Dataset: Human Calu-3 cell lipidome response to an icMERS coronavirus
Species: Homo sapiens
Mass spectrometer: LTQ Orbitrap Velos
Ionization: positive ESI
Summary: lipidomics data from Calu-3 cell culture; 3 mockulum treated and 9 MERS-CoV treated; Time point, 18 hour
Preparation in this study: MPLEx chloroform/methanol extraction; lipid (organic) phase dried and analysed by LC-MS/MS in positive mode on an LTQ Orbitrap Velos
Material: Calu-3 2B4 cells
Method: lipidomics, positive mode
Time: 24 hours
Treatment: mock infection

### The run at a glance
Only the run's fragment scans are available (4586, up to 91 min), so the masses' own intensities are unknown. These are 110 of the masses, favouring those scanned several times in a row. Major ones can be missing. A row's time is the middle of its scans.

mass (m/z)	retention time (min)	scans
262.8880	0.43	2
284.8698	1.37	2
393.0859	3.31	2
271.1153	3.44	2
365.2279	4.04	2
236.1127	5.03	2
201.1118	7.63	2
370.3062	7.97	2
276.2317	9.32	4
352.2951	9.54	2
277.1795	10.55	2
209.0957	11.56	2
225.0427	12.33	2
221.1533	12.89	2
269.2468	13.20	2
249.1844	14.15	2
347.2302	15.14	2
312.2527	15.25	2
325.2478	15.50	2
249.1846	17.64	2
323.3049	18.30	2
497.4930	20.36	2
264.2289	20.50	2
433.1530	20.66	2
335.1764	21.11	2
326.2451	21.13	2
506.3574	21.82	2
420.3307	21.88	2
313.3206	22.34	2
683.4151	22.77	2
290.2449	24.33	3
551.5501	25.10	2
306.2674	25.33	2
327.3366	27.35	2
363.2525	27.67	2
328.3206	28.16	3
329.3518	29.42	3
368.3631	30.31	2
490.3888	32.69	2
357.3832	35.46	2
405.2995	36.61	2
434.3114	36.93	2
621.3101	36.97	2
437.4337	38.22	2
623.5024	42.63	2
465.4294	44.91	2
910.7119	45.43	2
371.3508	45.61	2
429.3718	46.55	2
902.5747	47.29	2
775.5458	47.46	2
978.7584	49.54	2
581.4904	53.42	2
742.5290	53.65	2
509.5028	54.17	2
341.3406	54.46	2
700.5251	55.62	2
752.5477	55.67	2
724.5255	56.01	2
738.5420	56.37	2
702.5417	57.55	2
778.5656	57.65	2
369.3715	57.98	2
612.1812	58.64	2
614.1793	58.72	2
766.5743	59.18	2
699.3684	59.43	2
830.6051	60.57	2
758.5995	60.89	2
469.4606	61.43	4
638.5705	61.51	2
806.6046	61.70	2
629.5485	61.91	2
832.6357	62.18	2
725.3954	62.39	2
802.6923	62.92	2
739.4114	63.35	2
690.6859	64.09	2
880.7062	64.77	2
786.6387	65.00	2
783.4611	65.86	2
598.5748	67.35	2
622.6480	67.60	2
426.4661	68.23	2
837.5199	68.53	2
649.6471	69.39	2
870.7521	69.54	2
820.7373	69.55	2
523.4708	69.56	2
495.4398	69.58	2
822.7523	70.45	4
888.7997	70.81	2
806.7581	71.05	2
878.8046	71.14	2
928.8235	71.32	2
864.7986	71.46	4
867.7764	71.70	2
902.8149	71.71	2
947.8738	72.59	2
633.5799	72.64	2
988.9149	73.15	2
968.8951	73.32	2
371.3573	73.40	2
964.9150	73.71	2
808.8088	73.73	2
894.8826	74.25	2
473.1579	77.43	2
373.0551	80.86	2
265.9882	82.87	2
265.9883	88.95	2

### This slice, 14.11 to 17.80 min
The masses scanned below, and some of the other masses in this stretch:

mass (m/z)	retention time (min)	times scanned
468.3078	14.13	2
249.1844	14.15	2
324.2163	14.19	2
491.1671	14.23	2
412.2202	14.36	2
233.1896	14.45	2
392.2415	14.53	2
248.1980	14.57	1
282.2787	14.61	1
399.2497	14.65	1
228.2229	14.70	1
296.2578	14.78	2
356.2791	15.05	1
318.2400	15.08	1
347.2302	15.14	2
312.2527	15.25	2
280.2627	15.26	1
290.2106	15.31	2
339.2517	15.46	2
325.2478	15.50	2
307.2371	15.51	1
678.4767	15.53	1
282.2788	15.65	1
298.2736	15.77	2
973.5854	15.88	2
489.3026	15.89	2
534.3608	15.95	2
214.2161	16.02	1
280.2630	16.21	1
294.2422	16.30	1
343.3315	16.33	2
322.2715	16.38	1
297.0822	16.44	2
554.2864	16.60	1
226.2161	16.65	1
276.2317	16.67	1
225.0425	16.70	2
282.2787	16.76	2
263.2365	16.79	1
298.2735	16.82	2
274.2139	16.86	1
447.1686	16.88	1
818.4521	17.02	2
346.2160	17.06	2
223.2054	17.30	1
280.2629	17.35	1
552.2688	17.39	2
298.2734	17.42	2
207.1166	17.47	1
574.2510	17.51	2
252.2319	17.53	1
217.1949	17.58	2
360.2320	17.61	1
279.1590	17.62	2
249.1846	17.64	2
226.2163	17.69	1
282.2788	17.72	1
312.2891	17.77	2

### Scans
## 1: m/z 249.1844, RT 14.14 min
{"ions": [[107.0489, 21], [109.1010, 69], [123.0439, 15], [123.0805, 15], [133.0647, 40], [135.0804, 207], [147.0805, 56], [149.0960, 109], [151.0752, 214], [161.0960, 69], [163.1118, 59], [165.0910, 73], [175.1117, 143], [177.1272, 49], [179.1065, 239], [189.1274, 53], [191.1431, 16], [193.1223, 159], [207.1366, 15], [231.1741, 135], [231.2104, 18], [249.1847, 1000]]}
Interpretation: C16H25O2+; most likely C16H24O2 as [M+H]+. No structure assigned.
Assigned peaks:
249.1847 C16H25O2+ (precursor)
231.1741 C16H23O+
193.1223 C12H17O2+
191.1431 C13H19O+
189.1274 C13H17O+
179.1065 C11H15O2+
177.1272 C12H17O+
175.1117 C12H15O+
165.0910 C10H13O2+
163.1118 C11H15O+
161.0960 C11H13O+
151.0752 C9H11O2+
149.0960 C10H13O+
147.0805 C10H11O+
135.0804 C9H11O+
133.0647 C9H9O+
123.0805 C8H11O+
123.0439 C7H7O2+
109.1010 C8H13+
107.0489 C7H7O+

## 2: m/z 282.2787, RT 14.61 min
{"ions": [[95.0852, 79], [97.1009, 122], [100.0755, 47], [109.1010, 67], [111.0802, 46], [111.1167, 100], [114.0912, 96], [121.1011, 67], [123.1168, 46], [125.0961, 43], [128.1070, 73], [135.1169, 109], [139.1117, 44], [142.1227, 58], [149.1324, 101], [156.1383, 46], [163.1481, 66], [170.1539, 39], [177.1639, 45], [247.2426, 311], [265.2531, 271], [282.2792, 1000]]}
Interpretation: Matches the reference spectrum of FA 18:1 amide: C18H35NO, ion [M+H]+. Belongs to fatty acid amide.
Assigned peaks:
282.2792 C18H36NO+ (precursor)
265.2531 C18H33O+
247.2426 C18H31+
170.1539 C10H20NO+
156.1383 C9H18NO+
149.1324 C11H17+
142.1227 C8H16NO+
139.1117 C9H15O+
135.1169 C10H15+
128.1070 C7H14NO+
125.0961 C8H13O+
123.1168 C9H15+
121.1011 C9H13+
114.0912 C6H12NO+
111.1167 C8H15+
111.0802 C7H11O+
109.1010 C8H13+
100.0755 C5H10NO+
97.1009 C7H13+
95.0852 C7H11+

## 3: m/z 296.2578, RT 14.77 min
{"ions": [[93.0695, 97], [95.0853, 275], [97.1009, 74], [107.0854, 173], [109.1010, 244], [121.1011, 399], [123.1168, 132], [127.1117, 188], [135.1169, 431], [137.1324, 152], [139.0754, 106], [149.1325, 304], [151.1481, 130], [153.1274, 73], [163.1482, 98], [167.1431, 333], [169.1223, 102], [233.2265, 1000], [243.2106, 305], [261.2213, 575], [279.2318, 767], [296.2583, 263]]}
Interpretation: The ion is C18H34NO2+.
Assigned peaks:
296.2583 C18H34NO2+ (precursor)
279.2318 C18H31O2+
261.2213 C18H29O+
243.2106 C18H27+
233.2265 C17H29+
169.1223 C10H17O2+
167.1431 C11H19O+
163.1482 C12H19+
153.1274 C10H17O+
151.1481 C11H19+
149.1325 C11H17+
139.0754 C8H11O2+
137.1324 C10H17+
135.1169 C10H15+
127.1117 C8H15O+
123.1168 C9H15+
121.1011 C9H13+
109.1010 C8H13+
107.0854 C8H11+
97.1009 C7H13+
95.0853 C7H11+
93.0695 C7H9+

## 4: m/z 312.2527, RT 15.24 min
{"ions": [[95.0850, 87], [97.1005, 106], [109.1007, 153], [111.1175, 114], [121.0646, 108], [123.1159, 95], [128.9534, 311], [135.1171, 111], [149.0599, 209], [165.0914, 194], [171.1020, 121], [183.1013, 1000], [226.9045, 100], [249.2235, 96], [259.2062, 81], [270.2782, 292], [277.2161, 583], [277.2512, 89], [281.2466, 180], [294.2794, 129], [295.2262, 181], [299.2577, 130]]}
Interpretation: The ion is C18H34NO3+.
Assigned peaks:
295.2262 C18H31O3+
277.2161 C18H29O2+
259.2062 C18H27O+
183.1013 C10H15O3+
171.1020 C9H15O3+
165.0914 C10H13O2+
149.0599 C9H9O2+
135.1171 C10H15+
123.1159 C9H15+
121.0646 C8H9O+
111.1175 C8H15+
109.1007 C8H13+
97.1005 C7H13+
95.0850 C7H11+

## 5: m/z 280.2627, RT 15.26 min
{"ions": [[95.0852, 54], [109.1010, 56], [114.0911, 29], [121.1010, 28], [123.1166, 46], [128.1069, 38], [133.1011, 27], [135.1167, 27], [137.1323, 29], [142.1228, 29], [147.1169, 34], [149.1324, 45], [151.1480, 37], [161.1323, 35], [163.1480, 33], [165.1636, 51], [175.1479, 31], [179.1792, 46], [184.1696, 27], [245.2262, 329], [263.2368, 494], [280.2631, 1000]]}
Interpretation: The ion is C18H34NO+. Likely class: Fatty Acyls.
Assigned peaks:
280.2631 C18H34NO+ (precursor)
263.2368 C18H31O+
245.2262 C18H29+
184.1696 C11H22NO+
179.1792 C13H23+
165.1636 C12H21+
163.1480 C12H19+
151.1480 C11H19+
149.1324 C11H17+
147.1169 C11H15+
142.1228 C8H16NO+
137.1323 C10H17+
135.1167 C10H15+
133.1011 C10H13+
128.1069 C7H14NO+
123.1166 C9H15+
121.1010 C9H13+
114.0911 C6H12NO+
109.1010 C8H13+
95.0852 C7H11+

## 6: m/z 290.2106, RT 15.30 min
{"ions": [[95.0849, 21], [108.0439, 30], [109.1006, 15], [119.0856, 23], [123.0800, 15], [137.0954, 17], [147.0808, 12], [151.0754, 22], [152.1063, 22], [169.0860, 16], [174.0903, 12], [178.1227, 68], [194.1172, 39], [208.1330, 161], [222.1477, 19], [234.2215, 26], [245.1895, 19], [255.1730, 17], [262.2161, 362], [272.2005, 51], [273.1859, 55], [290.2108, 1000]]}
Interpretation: The ion is C18H28NO2+.
Assigned peaks:
290.2108 C18H28NO2+ (precursor)
273.1859 C18H25O2+
272.2005 C18H26NO+
262.2161 C17H28NO+
245.1895 C17H25O+
234.2215 C16H28N+
208.1330 C12H18NO2+
194.1172 C11H16NO2+
178.1227 C11H16NO+
152.1063 C9H14NO+
151.0754 C9H11O2+
137.0954 C9H13O+
123.0800 C8H11O+
119.0856 C9H11+
109.1006 C8H13+
108.0439 C6H6NO+
95.0849 C7H11+

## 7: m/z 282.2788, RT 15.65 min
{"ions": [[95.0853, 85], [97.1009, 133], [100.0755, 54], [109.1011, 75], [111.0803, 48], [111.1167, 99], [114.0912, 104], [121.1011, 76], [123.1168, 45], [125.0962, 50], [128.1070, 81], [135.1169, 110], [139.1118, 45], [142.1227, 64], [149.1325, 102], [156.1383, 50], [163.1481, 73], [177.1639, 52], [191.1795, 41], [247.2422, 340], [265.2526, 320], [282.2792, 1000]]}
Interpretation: Lipid FA 18:1 amide (C18H35NO, [M+H]+), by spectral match. Class: fatty acid amide.
Assigned peaks:
282.2792 C18H36NO+ (precursor)
265.2526 C18H33O+
247.2422 C18H31+
156.1383 C9H18NO+
149.1325 C11H17+
142.1227 C8H16NO+
139.1118 C9H15O+
135.1169 C10H15+
128.1070 C7H14NO+
125.0962 C8H13O+
123.1168 C9H15+
121.1011 C9H13+
114.0912 C6H12NO+
111.1167 C8H15+
111.0803 C7H11O+
109.1011 C8H13+
100.0755 C5H10NO+
97.1009 C7H13+
95.0853 C7H11+

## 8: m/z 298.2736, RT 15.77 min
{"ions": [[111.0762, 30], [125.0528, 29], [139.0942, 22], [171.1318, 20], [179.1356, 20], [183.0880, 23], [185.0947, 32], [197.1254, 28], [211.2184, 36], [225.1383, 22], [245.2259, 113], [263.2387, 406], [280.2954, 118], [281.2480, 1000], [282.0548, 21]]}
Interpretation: The ion is C18H36NO2+.
Assigned peaks:
281.2480 C18H33O2+
245.2259 C18H29+

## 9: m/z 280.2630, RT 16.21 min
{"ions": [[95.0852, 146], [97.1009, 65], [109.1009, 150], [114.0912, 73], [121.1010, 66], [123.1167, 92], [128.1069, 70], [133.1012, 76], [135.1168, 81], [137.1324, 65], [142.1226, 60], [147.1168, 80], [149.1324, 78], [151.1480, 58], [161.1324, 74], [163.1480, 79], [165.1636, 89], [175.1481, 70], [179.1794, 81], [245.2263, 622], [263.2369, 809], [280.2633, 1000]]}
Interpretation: The ion is C18H34NO+.
Assigned peaks:
280.2633 C18H34NO+ (precursor)
263.2369 C18H31O+
245.2263 C18H29+
179.1794 C13H23+
165.1636 C12H21+
163.1480 C12H19+
151.1480 C11H19+
149.1324 C11H17+
147.1168 C11H15+
142.1226 C8H16NO+
137.1324 C10H17+
135.1168 C10H15+
133.1012 C10H13+
128.1069 C7H14NO+
123.1167 C9H15+
121.1010 C9H13+
114.0912 C6H12NO+
109.1009 C8H13+
97.1009 C7H13+
95.0852 C7H11+

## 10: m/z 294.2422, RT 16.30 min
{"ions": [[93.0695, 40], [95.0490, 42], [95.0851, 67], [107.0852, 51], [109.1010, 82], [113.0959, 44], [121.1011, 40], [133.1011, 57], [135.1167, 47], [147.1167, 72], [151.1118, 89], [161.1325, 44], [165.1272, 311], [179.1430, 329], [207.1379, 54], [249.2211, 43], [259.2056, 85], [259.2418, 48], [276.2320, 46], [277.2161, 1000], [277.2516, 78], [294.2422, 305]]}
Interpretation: The ion is C18H32NO2+.
Assigned peaks:
294.2422 C18H32NO2+ (precursor)
277.2161 C18H29O2+
276.2320 C18H30NO+
259.2056 C18H27O+
249.2211 C17H29O+
207.1379 C13H19O2+
179.1430 C12H19O+
165.1272 C11H17O+
161.1325 C12H17+
151.1118 C10H15O+
147.1167 C11H15+
135.1167 C10H15+
133.1011 C10H13+
113.0959 C7H13O+
109.1010 C8H13+
107.0852 C8H11+
95.0851 C7H11+
95.0490 C6H7O+
93.0695 C7H9+

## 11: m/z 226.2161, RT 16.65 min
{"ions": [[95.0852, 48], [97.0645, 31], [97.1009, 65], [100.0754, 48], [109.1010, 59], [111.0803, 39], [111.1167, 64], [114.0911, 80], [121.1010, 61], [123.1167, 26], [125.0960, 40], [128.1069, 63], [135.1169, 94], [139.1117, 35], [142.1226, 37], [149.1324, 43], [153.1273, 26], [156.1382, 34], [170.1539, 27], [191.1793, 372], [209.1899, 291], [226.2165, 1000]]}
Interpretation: The ion is C14H28NO+. Likely class: Fatty Acyls.
Assigned peaks:
226.2165 C14H28NO+ (precursor)
209.1899 C14H25O+
191.1793 C14H23+
170.1539 C10H20NO+
156.1382 C9H18NO+
153.1273 C10H17O+
149.1324 C11H17+
142.1226 C8H16NO+
139.1117 C9H15O+
128.1069 C7H14NO+
125.0960 C8H13O+
123.1167 C9H15+
121.1010 C9H13+
114.0911 C6H12NO+
111.1167 C8H15+
111.0803 C7H11O+
109.1010 C8H13+
100.0754 C5H10NO+
97.1009 C7H13+
97.0645 C6H9O+
95.0852 C7H11+

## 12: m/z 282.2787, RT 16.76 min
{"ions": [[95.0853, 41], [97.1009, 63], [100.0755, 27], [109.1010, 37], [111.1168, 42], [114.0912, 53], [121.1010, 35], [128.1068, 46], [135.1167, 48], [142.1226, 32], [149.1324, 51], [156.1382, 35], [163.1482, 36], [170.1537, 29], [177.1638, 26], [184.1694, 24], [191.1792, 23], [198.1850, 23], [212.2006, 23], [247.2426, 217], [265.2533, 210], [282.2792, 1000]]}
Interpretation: Lipid FA 18:1 amide (C18H35NO, [M+H]+), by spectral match. Class: fatty acid amide.
Assigned peaks:
282.2792 C18H36NO+ (precursor)
265.2533 C18H33O+
247.2426 C18H31+
212.2006 C13H26NO+
198.1850 C12H24NO+
184.1694 C11H22NO+
170.1537 C10H20NO+
156.1382 C9H18NO+
149.1324 C11H17+
142.1226 C8H16NO+
135.1167 C10H15+
128.1068 C7H14NO+
121.1010 C9H13+
114.0912 C6H12NO+
111.1168 C8H15+
109.1010 C8H13+
100.0755 C5H10NO+
97.1009 C7H13+
95.0853 C7H11+

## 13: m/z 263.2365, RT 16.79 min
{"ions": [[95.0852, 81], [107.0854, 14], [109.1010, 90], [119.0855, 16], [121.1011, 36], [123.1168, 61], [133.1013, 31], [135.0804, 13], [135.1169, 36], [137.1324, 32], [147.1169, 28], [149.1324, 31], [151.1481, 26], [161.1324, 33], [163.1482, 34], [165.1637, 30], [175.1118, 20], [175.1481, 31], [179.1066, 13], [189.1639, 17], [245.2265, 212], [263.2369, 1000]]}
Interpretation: The ion is C18H31O+. Likely class: Fatty Acyls.
Assigned peaks:
263.2369 C18H31O+ (precursor)
245.2265 C18H29+
189.1639 C14H21+
175.1481 C13H19+
165.1637 C12H21+
163.1482 C12H19+
161.1324 C12H17+
151.1481 C11H19+
149.1324 C11H17+
147.1169 C11H15+
137.1324 C10H17+
135.1169 C10H15+
135.0804 C9H11O+
133.1013 C10H13+
123.1168 C9H15+
121.1011 C9H13+
119.0855 C9H11+
109.1010 C8H13+
107.0854 C8H11+
95.0852 C7H11+

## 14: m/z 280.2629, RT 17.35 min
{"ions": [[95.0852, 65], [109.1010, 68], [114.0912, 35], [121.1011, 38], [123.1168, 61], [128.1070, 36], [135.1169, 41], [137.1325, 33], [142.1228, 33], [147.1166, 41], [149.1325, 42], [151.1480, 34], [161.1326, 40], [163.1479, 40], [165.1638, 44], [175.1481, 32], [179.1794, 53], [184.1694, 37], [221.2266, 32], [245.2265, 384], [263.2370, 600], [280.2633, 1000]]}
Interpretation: The ion is C18H34NO+. Likely class: Fatty Acyls.
Assigned peaks:
280.2633 C18H34NO+ (precursor)
263.2370 C18H31O+
245.2265 C18H29+
221.2266 C16H29+
184.1694 C11H22NO+
179.1794 C13H23+
165.1638 C12H21+
163.1479 C12H19+
151.1480 C11H19+
149.1325 C11H17+
147.1166 C11H15+
142.1228 C8H16NO+
137.1325 C10H17+
135.1169 C10H15+
128.1070 C7H14NO+
123.1168 C9H15+
121.1011 C9H13+
114.0912 C6H12NO+
109.1010 C8H13+
95.0852 C7H11+

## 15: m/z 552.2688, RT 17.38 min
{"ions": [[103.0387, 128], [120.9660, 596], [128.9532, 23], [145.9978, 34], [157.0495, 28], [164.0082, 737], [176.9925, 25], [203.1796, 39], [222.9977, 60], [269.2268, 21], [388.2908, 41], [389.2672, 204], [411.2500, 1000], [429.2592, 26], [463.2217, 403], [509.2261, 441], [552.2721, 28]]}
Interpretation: C26H44NNaO8P+; most likely C26H44NO8P as [M+Na]+. No structure assigned. Likely class: Glycerophospholipids.
Structure candidates for C26H44NO8P [M+Na]+, most likely first:
CCCCCC=CCC=CCC=CCC=CCCCC(=O)OC(COC=O)COP(=O)(O)OCCN (in silico): 0.14
CCCCCC=CCC=CCC=CCC=CCCCC(=O)OCC(COP(=O)(O)OCCN)OC=O (in silico): 0.06
none of these: 0.80
Assigned peaks:
552.2721 C26H44NNaO8P+ (precursor)
509.2261 C24H39NaO8P+
463.2217 C23H37NaO6P+
411.2500 C24H36NaO4+
222.9977 C4H9NaO7P+
164.0082 C2H8NNaO4P+
103.0387 C4H7O3+

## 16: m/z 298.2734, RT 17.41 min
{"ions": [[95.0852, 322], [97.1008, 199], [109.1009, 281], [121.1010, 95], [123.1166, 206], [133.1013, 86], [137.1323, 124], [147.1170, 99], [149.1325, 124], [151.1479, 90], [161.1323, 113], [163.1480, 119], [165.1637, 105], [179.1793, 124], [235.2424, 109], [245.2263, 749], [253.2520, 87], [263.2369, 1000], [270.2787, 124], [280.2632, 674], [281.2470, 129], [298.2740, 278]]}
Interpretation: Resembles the [M+H]+ spectrum of FA 18:2 (m/z 281.2475); the precursor differs by +H3N. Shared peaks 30, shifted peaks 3. That gives C18H36NO2+. The link is tentative.
Assigned peaks:
298.2740 C18H36NO2+ (precursor)
281.2470 C18H33O2+
280.2632 C18H34NO+
263.2369 C18H31O+
245.2263 C18H29+
179.1793 C13H23+
165.1637 C12H21+
163.1480 C12H19+
161.1323 C12H17+
151.1479 C11H19+
149.1325 C11H17+
147.1170 C11H15+
137.1323 C10H17+
133.1013 C10H13+
123.1166 C9H15+
121.1010 C9H13+
109.1009 C8H13+
97.1008 C7H13+
95.0852 C7H11+

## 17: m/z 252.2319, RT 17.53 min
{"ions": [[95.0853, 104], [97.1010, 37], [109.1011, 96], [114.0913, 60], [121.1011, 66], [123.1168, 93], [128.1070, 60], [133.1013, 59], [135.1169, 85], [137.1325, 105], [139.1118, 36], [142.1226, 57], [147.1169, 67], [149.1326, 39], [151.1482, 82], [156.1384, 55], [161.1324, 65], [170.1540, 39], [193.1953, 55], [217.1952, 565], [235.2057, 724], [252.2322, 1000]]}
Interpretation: The ion is C16H30NO+. Likely class: Fatty Acyls.
Assigned peaks:
252.2322 C16H30NO+ (precursor)
235.2057 C16H27O+
217.1952 C16H25+
193.1953 C14H25+
170.1540 C10H20NO+
156.1384 C9H18NO+
151.1482 C11H19+
149.1326 C11H17+
142.1226 C8H16NO+
139.1118 C9H15O+
137.1325 C10H17+
135.1169 C10H15+
133.1013 C10H13+
128.1070 C7H14NO+
123.1168 C9H15+
121.1011 C9H13+
114.0913 C6H12NO+
109.1011 C8H13+
97.1010 C7H13+
95.0853 C7H11+

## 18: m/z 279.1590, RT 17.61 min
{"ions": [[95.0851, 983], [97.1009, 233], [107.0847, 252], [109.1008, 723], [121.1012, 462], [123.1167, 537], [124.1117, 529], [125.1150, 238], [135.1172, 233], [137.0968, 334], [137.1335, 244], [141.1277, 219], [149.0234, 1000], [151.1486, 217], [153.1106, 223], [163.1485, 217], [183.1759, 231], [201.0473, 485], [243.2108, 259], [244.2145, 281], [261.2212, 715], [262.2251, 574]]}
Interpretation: C16H23O4+; most likely C16H22O4 as [M+H]+. No structure assigned. Likely class: Benzene and substituted derivatives.
Assigned peaks:
163.1485 C12H19+
151.1486 C11H19+
149.0234 C8H5O3+
141.1277 C9H17O+
137.0968 C9H13O+
135.1172 C10H15+
123.1167 C9H15+
121.1012 C9H13+
109.1008 C8H13+
107.0847 C8H11+
97.1009 C7H13+
95.0851 C7H11+

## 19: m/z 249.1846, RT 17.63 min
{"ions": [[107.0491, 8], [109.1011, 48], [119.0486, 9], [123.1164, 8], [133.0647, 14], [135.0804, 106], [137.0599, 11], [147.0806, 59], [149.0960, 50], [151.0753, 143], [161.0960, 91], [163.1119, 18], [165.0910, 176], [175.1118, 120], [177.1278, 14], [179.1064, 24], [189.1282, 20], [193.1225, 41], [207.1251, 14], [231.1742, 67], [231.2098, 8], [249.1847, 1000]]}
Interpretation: C16H25O2+; most likely C16H24O2 as [M+H]+. No structure assigned. Likely class: Organooxygen compounds.
Assigned peaks:
249.1847 C16H25O2+ (precursor)
231.1742 C16H23O+
193.1225 C12H17O2+
189.1282 C13H17O+
179.1064 C11H15O2+
177.1278 C12H17O+
175.1118 C12H15O+
165.0910 C10H13O2+
163.1119 C11H15O+
161.0960 C11H13O+
151.0753 C9H11O2+
149.0960 C10H13O+
147.0806 C10H11O+
137.0599 C8H9O2+
135.0804 C9H11O+
133.0647 C9H9O+
123.1164 C9H15+
119.0486 C8H7O+
109.1011 C8H13+
107.0491 C7H7O+

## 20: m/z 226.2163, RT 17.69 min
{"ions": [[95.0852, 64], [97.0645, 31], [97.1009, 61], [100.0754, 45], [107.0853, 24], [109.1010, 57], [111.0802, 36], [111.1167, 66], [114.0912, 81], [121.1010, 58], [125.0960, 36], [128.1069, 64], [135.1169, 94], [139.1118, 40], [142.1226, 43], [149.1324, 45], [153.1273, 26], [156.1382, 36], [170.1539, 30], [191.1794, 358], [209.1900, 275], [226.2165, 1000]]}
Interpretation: The ion is C14H28NO+. Likely class: Fatty Acyls.
Assigned peaks:
226.2165 C14H28NO+ (precursor)
209.1900 C14H25O+
191.1794 C14H23+
170.1539 C10H20NO+
156.1382 C9H18NO+
153.1273 C10H17O+
149.1324 C11H17+
142.1226 C8H16NO+
139.1118 C9H15O+
128.1069 C7H14NO+
125.0960 C8H13O+
121.1010 C9H13+
114.0912 C6H12NO+
111.1167 C8H15+
111.0802 C7H11O+
109.1010 C8H13+
107.0853 C8H11+
100.0754 C5H10NO+
97.1009 C7H13+
97.0645 C6H9O+
95.0852 C7H11+

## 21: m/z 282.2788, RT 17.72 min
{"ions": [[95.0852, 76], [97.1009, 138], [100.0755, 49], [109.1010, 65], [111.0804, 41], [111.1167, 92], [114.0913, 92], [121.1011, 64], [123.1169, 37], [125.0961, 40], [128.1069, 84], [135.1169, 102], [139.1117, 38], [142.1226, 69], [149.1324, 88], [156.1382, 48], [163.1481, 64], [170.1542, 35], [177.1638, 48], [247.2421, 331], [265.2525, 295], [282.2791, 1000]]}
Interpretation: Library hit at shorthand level: FA 18:1 amide | C18H35NO | [M+H]+. Compound class: fatty acid amide.
Assigned peaks:
282.2791 C18H36NO+ (precursor)
265.2525 C18H33O+
247.2421 C18H31+
170.1542 C10H20NO+
156.1382 C9H18NO+
149.1324 C11H17+
142.1226 C8H16NO+
139.1117 C9H15O+
135.1169 C10H15+
128.1069 C7H14NO+
125.0961 C8H13O+
123.1169 C9H15+
121.1011 C9H13+
114.0913 C6H12NO+
111.1167 C8H15+
111.0804 C7H11O+
109.1010 C8H13+
100.0755 C5H10NO+
97.1009 C7H13+
95.0852 C7H11+

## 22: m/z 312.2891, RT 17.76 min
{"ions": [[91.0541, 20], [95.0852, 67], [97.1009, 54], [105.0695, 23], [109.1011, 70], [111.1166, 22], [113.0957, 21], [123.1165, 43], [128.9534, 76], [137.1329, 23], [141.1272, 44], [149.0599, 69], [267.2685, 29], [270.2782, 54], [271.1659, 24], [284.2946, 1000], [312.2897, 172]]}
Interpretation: C19H38NO2+; most likely C19H37NO2 as [M+H]+. No structure assigned.
Structure candidates for C19H37NO2 [M+H]+, most likely first:
N-formyloctadecanamide, CCCCCCCCCCCCCCCCCC(=O)NC=O: 0.22
none of these: 0.78
Assigned peaks:
312.2897 C19H38NO2+ (precursor)
284.2946 C18H38NO+
270.2782 C17H36NO+
141.1272 C9H17O+
123.1165 C9H15+
109.1011 C8H13+
97.1009 C7H13+
95.0852 C7H11+

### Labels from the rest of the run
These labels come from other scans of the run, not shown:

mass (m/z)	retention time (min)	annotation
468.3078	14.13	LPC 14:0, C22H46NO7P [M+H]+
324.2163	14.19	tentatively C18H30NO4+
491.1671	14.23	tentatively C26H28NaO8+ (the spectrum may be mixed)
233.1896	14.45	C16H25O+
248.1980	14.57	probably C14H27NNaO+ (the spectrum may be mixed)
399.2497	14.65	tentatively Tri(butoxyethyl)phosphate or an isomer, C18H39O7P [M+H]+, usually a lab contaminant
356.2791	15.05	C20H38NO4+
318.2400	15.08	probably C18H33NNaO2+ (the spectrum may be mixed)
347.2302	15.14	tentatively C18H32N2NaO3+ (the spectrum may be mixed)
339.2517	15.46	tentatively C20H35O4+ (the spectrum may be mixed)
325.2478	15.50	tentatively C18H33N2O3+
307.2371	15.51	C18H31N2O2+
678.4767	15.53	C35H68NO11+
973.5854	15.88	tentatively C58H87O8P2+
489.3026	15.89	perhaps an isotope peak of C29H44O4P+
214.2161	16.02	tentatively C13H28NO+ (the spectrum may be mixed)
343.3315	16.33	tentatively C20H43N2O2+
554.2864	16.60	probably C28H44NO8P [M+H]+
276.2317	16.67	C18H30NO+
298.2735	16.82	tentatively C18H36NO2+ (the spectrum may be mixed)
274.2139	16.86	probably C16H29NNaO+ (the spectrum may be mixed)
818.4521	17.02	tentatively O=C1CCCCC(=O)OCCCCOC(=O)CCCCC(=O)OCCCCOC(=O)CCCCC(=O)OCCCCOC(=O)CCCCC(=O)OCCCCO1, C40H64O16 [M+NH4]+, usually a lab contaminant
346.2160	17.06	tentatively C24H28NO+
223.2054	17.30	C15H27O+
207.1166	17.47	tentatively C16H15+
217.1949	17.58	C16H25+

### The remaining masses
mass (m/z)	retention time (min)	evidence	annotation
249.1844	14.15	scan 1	probably C16H24O2 [M+H]+
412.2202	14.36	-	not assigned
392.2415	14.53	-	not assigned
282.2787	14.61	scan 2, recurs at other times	putatively FA 18:1 amide, C18H35NO [M+H]+, usually a lab contaminant (perhaps background, or a peak's tail)
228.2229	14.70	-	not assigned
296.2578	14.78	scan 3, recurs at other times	C18H34NO2+ (perhaps background, or a peak's tail)
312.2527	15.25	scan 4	C18H34NO3+
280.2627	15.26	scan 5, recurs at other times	C18H34NO+ (perhaps background, or a peak's tail)
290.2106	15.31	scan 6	C18H28NO2+
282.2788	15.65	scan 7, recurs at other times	putatively FA 18:1 amide, C18H35NO [M+H]+, usually a lab contaminant (perhaps background, or a peak's tail)
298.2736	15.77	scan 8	C18H36NO2+
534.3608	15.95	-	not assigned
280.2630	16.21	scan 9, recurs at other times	C18H34NO+ (perhaps background, or a peak's tail)
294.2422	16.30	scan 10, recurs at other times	C18H32NO2+ (perhaps background, or a peak's tail)
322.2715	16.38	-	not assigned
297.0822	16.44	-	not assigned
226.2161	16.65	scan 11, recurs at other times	C14H28NO+ (perhaps background, or a peak's tail)
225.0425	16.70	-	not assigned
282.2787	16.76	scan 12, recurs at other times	putatively FA 18:1 amide, C18H35NO [M+H]+, usually a lab contaminant (perhaps background, or a peak's tail)
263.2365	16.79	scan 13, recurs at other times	C18H31O+ (perhaps background, or a peak's tail)
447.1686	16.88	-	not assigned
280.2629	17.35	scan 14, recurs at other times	C18H34NO+ (perhaps background, or a peak's tail)
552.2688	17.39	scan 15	probably C26H44NO8P [M+Na]+
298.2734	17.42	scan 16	C18H36NO2+
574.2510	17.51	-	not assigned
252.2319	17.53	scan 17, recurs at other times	C16H30NO+ (perhaps background, or a peak's tail)
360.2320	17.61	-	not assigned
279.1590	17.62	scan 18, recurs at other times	probably C16H22O4 [M+H]+ (perhaps background, or a peak's tail)
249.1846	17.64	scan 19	probably C16H24O2 [M+H]+
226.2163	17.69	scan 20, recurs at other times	C14H28NO+ (perhaps background, or a peak's tail)
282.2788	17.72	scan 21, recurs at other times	putatively FA 18:1 amide, C18H35NO [M+H]+, usually a lab contaminant (perhaps background, or a peak's tail)
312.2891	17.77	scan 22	probably C19H37NO2 [M+H]+